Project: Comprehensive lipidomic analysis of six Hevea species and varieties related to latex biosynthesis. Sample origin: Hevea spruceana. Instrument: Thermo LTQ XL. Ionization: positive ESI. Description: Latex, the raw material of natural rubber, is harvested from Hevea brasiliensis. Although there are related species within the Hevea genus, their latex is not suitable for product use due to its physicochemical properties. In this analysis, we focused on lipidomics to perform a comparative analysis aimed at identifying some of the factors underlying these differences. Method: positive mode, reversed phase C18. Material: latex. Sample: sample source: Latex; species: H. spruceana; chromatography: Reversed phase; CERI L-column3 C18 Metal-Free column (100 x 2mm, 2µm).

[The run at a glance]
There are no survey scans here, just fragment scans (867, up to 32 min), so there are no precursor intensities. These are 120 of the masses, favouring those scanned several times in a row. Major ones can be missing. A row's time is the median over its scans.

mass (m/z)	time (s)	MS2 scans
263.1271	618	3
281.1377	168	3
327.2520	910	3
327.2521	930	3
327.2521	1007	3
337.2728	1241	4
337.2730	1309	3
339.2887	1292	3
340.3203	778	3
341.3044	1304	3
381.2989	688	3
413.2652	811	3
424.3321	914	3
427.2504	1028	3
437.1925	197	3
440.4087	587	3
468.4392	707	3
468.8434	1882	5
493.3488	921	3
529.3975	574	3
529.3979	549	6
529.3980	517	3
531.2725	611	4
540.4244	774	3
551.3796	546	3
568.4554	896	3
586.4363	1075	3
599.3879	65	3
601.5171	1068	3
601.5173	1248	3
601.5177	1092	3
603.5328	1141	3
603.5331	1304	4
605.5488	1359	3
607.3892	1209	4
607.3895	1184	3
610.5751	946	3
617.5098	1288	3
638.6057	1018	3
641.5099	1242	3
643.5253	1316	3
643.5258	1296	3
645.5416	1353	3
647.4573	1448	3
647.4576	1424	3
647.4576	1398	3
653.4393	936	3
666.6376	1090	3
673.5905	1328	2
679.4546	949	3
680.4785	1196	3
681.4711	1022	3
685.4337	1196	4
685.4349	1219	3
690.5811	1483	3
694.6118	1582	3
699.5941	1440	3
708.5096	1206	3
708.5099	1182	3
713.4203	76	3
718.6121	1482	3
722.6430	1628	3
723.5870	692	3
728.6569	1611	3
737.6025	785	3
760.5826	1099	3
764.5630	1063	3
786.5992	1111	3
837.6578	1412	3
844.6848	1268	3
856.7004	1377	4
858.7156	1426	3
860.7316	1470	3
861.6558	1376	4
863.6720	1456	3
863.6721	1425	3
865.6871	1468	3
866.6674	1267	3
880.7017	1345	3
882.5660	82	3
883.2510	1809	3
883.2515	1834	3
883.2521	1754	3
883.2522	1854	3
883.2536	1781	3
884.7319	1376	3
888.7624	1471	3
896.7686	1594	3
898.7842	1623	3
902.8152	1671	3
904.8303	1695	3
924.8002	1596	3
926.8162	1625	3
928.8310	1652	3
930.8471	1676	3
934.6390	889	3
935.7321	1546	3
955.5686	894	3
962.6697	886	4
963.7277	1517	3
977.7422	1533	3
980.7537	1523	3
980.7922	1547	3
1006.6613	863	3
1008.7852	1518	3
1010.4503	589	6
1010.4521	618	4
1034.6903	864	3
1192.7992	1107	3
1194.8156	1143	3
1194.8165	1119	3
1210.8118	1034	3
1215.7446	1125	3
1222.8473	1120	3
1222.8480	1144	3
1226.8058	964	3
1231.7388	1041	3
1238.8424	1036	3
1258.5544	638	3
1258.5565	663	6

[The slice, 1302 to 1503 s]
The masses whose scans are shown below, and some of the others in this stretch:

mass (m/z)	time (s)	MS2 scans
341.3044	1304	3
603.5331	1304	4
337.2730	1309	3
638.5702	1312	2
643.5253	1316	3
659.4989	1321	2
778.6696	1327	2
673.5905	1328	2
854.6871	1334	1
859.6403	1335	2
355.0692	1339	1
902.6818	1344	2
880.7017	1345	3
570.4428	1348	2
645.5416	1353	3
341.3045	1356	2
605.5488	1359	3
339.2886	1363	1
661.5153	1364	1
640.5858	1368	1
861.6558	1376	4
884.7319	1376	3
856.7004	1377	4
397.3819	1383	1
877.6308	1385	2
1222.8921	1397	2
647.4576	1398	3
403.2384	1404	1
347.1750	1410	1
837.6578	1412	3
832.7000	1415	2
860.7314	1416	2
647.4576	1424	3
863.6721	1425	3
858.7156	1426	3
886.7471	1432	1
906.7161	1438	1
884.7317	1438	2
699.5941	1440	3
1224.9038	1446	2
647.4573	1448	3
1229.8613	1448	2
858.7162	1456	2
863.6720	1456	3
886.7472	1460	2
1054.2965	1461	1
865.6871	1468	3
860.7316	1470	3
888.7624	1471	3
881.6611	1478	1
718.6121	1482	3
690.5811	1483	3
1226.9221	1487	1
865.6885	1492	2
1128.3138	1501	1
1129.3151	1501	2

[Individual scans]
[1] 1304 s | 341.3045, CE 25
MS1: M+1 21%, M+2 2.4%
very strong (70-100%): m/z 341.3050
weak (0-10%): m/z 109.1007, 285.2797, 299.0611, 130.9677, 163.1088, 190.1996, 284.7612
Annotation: Ion formula probably C21H41O3+. Possibly formed in the source.

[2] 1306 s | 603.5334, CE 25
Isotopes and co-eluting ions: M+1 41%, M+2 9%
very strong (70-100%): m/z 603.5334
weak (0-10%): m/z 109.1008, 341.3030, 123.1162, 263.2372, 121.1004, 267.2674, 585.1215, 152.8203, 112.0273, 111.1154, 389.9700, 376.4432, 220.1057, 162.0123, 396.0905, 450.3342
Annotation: Ion formula probably C39H71O4+.
Annotated peaks: m/z 109.1008 C8H13+; m/z 111.1154 C8H15+; m/z 121.1004 C9H13+; m/z 123.1162 C9H15+; m/z 267.2674 C18H35O+; m/z 341.3030 C21H41O3+; m/z 603.5334 C39H71O4+ precursor

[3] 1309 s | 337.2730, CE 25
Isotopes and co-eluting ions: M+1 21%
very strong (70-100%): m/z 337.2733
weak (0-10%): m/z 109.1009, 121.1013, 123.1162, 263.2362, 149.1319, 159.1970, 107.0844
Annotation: The ion is C21H37O3+.
Annotated peaks: m/z 107.0844 C8H11+; m/z 109.1009 C8H13+; m/z 121.1013 C9H13+; m/z 123.1162 C9H15+; m/z 149.1319 C11H17+; m/z 263.2362 C18H31O+; m/z 337.2733 C21H37O3+ precursor

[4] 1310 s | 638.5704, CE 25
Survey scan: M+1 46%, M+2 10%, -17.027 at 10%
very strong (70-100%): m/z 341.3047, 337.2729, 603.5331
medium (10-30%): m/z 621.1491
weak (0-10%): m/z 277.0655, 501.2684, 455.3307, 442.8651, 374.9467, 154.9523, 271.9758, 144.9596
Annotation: The fragments point to diacylglycerol: DG 18:0_18:2, C39H72O5, [M+NH4]+.
Annotated peaks: m/z 337.2729 C21H37O3+; m/z 603.5331 C39H71O4+

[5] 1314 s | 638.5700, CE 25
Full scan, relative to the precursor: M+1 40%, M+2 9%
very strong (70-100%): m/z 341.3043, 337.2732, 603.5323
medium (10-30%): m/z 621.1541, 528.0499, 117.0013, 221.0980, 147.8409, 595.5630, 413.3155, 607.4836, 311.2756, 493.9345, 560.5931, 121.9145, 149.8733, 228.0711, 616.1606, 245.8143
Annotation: diacylglycerol; DG 18:0_18:2; C39H72O5; [M+NH4]+.
Annotated peaks: m/z 341.3043 C21H41O3+; m/z 595.5630 C38H75O4+; m/z 603.5323 C39H71O4+

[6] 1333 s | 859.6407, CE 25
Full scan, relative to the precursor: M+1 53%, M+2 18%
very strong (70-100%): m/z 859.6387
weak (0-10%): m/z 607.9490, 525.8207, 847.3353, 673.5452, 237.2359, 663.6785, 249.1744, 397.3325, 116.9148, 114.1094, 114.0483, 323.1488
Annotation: Ion formula probably C53H88NaO7+. Another ion of the same compound would help confirm this.

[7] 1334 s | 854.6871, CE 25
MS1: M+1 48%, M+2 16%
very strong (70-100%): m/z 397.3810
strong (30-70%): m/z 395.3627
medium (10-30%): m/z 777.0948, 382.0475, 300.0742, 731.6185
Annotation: Ion formula probably C53H92NO7+. A better scan would help confirm this.

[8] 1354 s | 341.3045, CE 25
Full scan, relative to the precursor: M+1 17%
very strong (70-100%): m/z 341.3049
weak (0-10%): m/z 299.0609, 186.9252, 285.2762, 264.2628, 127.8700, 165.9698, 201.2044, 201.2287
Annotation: Ion formula probably C21H41O3+.

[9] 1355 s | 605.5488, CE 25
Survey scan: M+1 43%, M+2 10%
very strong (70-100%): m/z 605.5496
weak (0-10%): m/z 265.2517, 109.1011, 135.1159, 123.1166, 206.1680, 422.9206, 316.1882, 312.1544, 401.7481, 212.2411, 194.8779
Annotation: Ion formula probably C39H73O4+.

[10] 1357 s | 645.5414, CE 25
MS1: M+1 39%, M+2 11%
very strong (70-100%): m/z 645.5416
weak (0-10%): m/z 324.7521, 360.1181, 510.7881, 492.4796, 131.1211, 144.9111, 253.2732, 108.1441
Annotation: The ion is C39H74NaO5+. Another ion of the same compound would help confirm this.

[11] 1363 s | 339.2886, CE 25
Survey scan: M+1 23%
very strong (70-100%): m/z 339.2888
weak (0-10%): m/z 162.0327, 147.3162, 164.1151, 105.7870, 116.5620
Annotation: Ion formula probably C21H39O3+. A better scan would help confirm this.

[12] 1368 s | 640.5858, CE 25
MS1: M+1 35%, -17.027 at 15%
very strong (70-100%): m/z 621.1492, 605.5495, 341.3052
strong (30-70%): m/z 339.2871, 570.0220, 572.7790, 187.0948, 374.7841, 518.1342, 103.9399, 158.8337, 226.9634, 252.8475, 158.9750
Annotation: The ion is C39H78NO5+. Some main peaks are unassigned, so the spectrum may be mixed.

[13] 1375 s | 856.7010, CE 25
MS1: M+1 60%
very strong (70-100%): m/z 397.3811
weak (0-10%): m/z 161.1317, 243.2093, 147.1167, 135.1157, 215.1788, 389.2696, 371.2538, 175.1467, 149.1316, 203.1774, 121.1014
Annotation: C53H94NO7+; most likely C53H90O7 as [M+NH4]+. No structure assigned. Likely class: Steroids and steroid derivatives.
Annotated peaks: m/z 161.1317 C12H17+; m/z 243.2093 C18H27+; m/z 397.3811 C29H49+
Chance of each structure for C53H90O7 [M+NH4]+: CCCCCC=CCC=CCCCCCCCC(=O)OCC1OC(OC2CCC3(C)C(=CCC4C3CCC3(C)C(C(C)CCC(CC)C(C)C)CCC43)C2)C(O)C(O)C1O, p=0.29; CCCCCC=CCC=CCCCCCCCC(=O)OC1C(O)C(CO)OC(OC2CCC3(C)C(=CCC4C3CCC3(C)C(C(C)CCC(CC)C(C)C)CCC43)C2)C1O, p=0.07; not listed, p=0.64

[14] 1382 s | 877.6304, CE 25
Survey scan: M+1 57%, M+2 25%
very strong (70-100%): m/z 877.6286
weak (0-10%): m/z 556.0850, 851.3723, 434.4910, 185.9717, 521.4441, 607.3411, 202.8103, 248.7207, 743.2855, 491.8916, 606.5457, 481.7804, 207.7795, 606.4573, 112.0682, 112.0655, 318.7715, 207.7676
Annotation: The ion is C53H90KO7+. Another ion of the same compound would help confirm this.

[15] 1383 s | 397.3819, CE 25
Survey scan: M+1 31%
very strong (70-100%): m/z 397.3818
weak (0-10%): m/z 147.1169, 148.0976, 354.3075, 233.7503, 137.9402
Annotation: Ion formula probably C29H49+.

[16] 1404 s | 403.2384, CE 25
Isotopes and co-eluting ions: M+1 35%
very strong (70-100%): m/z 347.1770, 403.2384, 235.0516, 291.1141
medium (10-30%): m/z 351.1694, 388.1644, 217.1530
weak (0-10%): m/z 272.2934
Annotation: C24H36O3P+; most likely C24H35O3P as [M+H]+. No structure assigned.

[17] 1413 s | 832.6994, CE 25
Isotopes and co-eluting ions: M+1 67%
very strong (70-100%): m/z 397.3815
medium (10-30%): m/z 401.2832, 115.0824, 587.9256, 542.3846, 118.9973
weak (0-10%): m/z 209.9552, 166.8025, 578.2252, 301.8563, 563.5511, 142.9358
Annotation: Likely Sitoindoside I, CCCCCCCCCCCCCCCC(=O)OCC1OC(OC2CCC3(C)C(=CCC4C3CCC3(C)C(C(C)CCC(CC)C(C)C)CCC43)C2)C(O)C(O)C1O or a close isomer (C51H90O7, [M+NH4]+). Likely class: Steroids and steroid derivatives. A better scan would help confirm this.
Annotated peaks: m/z 118.9973 C3H3O5+; m/z 397.3815 C29H49+; m/z 563.5511 C41H71+
Chance of each structure for C51H90O7 [M+NH4]+: Sitoindoside I, CCCCCCCCCCCCCCCC(=O)OCC1OC(OC2CCC3(C)C(=CCC4C3CCC3(C)C(C(C)CCC(CC)C(C)C)CCC43)C2)C(O)C(O)C1O, p=0.14; CCC(CCC(C)C1CCC2C3CC=C4CC(OC5OC(COC(=O)CCCCCCCCCCCCC(C)C)C(O)C(O)C5O)CCC4(C)C3CCC12C)C(C)C, p=0.06; CCCCCCCCCCCCCCCC(=O)OC1C(CO)OC(OC2CCC3(C)C(=CCC4C3CCC3(C)C(C(C)CCC(CC)C(C)C)CCC43)C2)C(O)C1O, p=0.04; CCCCCCCCCCCCCCCC(=O)OC1C(O)C(CO)OC(OC2CCC3(C)C(=CCC4C3CCC3(C)C(C(C)CCC(CC)C(C)C)CCC43)C2)C1O, p=0.03; not listed, p=0.73

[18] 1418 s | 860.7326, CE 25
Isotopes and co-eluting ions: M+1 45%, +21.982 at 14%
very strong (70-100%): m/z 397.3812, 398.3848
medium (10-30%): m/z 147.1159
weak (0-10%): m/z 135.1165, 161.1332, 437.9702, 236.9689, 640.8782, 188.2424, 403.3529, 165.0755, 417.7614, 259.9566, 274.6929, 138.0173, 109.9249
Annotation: C53H98NO7+; most likely C53H94O7 as [M+NH4]+. No structure assigned. Likely class: Steroids and steroid derivatives.
Annotated peaks: m/z 135.1165 C10H15+; m/z 147.1159 C11H15+; m/z 165.0755 C6H13O5+; m/z 397.3812 C29H49+

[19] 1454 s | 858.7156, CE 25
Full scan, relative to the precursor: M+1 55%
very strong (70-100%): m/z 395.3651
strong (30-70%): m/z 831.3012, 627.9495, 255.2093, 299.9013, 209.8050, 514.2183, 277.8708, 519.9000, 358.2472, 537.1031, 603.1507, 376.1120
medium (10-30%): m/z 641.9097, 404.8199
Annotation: Ion formula probably C53H96NO7+. A better scan would help confirm this. Some main peaks are unassigned, so the spectrum may be mixed.

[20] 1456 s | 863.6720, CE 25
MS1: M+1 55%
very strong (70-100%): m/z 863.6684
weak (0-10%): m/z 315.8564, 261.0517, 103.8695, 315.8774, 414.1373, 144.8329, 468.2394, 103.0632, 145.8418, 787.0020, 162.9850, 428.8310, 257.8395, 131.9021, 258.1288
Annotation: Ion formula probably C53H92NaO7+. Another ion of the same compound would help confirm this.

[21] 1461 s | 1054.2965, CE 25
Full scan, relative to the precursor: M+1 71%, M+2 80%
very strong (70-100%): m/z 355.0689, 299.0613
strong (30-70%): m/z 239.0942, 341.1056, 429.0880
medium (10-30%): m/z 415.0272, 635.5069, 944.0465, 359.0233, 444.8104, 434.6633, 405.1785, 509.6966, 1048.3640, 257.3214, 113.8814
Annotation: Likely siloxane background ion. A better scan would help confirm this.

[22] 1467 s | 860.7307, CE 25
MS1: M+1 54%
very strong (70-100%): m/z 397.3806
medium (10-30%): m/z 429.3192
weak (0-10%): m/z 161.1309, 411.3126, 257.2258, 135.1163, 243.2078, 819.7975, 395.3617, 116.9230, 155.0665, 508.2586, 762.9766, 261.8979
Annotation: CCCCCCCCCCCCCCCCCC(=O)OCC1OC(OC2CCC3(C)C(=CCC4C3CCC3(C)C(C(C)CCC(CC)C(C)C)CCC43)C2)C(O)C(O)C1O or a close isomer (C53H94O7, [M+NH4]+). Likely class: Steroids and steroid derivatives.
Annotated peaks: m/z 161.1309 C12H17+; m/z 257.2258 C19H29+; m/z 397.3806 C29H49+; m/z 429.3192 C24H45O6+
Chance of each structure for C53H94O7 [M+NH4]+: CCCCCCCCCCCCCCCCCC(=O)OCC1OC(OC2CCC3(C)C(=CCC4C3CCC3(C)C(C(C)CCC(CC)C(C)C)CCC43)C2)C(O)C(O)C1O, p=0.17; CCCCCCCCCCCCCCCCCC(=O)OC1C(CO)OC(OC2CCC3(C)C(=CCC4C3CCC3(C)C(C(C)CCC(CC)C(C)C)CCC43)C2)C(O)C1O (in silico), p=0.03; not listed, p=0.80

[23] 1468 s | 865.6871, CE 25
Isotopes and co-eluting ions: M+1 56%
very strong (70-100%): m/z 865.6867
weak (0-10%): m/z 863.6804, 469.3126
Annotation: Appears at about the same time as scan 22, and together they fit one molecule, C53H94O7, as [M+NH4]+ there and [M+Na]+ here. The ion is then C53H94NaO7+.

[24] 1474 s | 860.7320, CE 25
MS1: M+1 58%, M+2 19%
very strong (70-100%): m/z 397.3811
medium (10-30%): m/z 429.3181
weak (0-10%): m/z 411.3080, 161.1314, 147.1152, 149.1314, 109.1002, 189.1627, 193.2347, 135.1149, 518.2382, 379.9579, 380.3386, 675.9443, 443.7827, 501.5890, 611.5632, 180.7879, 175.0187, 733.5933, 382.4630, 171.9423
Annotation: CCCCCCCCCCCCCCCCCC(=O)OCC1OC(OC2CCC3(C)C(=CCC4C3CCC3(C)C(C(C)CCC(CC)C(C)C)CCC43)C2)C(O)C(O)C1O or a close isomer (C53H94O7, [M+NH4]+). Likely class: Steroids and steroid derivatives.
Annotated peaks: m/z 109.1002 C8H13+; m/z 147.1152 C11H15+; m/z 149.1314 C11H17+; m/z 161.1314 C12H17+; m/z 397.3811 C29H49+; m/z 411.3080 C24H43O5+; m/z 429.3181 C24H45O6+
Chance of each structure for C53H94O7 [M+NH4]+: CCCCCCCCCCCCCCCCCC(=O)OCC1OC(OC2CCC3(C)C(=CCC4C3CCC3(C)C(C(C)CCC(CC)C(C)C)CCC43)C2)C(O)C(O)C1O, p=0.16; CCCCCCCCCCCCCCCCCC(=O)OC1C(CO)OC(OC2CCC3(C)C(=CCC4C3CCC3(C)C(C(C)CCC(CC)C(C)C)CCC43)C2)C(O)C1O (in silico), p=0.03; not listed, p=0.81

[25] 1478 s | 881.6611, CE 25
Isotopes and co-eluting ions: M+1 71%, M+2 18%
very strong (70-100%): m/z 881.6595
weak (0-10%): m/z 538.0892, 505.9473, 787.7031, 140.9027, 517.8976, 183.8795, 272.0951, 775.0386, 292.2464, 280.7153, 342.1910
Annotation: Ion formula probably C53H94KO7+. Another ion of the same compound would help confirm this.

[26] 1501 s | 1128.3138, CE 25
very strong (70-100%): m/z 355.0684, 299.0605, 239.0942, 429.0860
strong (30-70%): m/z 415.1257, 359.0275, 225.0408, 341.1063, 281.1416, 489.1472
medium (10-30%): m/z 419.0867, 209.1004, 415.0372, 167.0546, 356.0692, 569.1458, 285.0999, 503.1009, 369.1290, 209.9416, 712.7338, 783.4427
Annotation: Likely siloxane background ion.

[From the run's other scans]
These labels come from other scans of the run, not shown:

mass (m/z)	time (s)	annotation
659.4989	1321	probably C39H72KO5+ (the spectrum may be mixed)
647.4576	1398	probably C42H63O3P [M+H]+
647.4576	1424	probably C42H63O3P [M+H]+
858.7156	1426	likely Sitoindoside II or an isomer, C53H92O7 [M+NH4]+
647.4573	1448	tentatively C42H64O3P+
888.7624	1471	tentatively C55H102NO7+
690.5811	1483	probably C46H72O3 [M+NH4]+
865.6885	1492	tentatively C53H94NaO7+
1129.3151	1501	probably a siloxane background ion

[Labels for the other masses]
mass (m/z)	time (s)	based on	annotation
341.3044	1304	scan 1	tentatively C21H41O3+
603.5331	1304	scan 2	tentatively C39H71O4+
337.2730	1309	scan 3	C21H37O3+
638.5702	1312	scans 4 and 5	DG 18:0_18:2, C39H72O5 [M+NH4]+
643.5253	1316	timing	probably [M+Na]+ of the molecule that gives 638.5702 (DG 18:0_18:2)
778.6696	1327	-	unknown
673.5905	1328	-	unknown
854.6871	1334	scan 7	tentatively C53H92NO7+
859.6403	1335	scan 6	tentatively C53H88NaO7+
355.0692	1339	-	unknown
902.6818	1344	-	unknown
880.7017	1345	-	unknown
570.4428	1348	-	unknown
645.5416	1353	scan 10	probably C39H74NaO5+
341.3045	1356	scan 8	tentatively C21H41O3+
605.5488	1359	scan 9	tentatively C39H73O4+
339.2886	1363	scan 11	tentatively C21H39O3+
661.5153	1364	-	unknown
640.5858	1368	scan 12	probably C39H78NO5+ (the spectrum may be mixed)
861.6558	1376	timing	probably [M+Na]+ of the molecule that gives 856.7004 (C53H90O7)
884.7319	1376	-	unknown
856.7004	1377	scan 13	probably C53H90O7 [M+NH4]+
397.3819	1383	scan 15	tentatively C29H49+
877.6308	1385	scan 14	probably C53H90KO7+
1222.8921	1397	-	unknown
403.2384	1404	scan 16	probably C24H35O3P [M+H]+
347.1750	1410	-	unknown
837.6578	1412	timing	probably [M+Na]+ of the molecule that gives 832.7000 (likely Sitoindoside I or an isomer)
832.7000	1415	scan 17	likely Sitoindoside I or an isomer, C51H90O7 [M+NH4]+
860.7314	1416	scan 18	probably C53H94O7 [M+NH4]+
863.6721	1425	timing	probably [M+Na]+ of the molecule that gives 858.7156 (likely Sitoindoside II or an isomer)
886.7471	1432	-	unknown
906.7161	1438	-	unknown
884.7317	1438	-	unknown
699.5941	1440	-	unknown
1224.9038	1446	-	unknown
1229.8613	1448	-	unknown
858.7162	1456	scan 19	tentatively C53H96NO7+ (the spectrum may be mixed)
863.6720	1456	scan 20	tentatively C53H92NaO7+
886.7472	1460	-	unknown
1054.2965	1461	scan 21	probably a siloxane background ion
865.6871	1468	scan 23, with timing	probably [M+Na]+ of the molecule that gives 860.7316 (C53H94O7)
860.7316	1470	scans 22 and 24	CCCCCCCCCCCCCCCCCC(=O)OCC1OC(OC2CCC3(C)C(=CCC4C3CCC3(C)C(C(C)CCC(CC)C(C)C)CCC43)C2)C(O)C(O)C1O or an isomer, C53H94O7 [M+NH4]+
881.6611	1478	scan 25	tentatively C53H94KO7+
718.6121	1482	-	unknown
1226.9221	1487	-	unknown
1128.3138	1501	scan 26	probably a siloxane background ion

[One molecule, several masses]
- At 1312 s, 2 masses probably come from one molecule, DG 18:0_18:2 (C39H72O5): 638.5702 [M+NH4]+ and 643.5253 [M+Na]+.
- At 1377 s, 2 masses probably come from one molecule, C53H90O7: 856.7004 [M+NH4]+ and 861.6558 [M+Na]+.
- At 1415 s, 2 masses probably come from one molecule, likely Sitoindoside I or an isomer (C51H90O7): 832.7000 [M+NH4]+ and 837.6578 [M+Na]+.
- At 1426 s, 2 masses probably come from one molecule, likely Sitoindoside II or an isomer (C53H92O7): 858.7156 [M+NH4]+ and 863.6721 [M+Na]+.
- At 1470 s, 2 masses probably come from one molecule, CCCCCCCCCCCCCCCCCC(=O)OCC1OC(OC2CCC3(C)C(=CCC4C3CCC3(C)C(C(C)CCC(CC)C(C)C)CCC43)C2)C(O)C(O)C1O or an isomer (C53H94O7): 860.7316 [M+NH4]+ and 865.6871 [M+Na]+.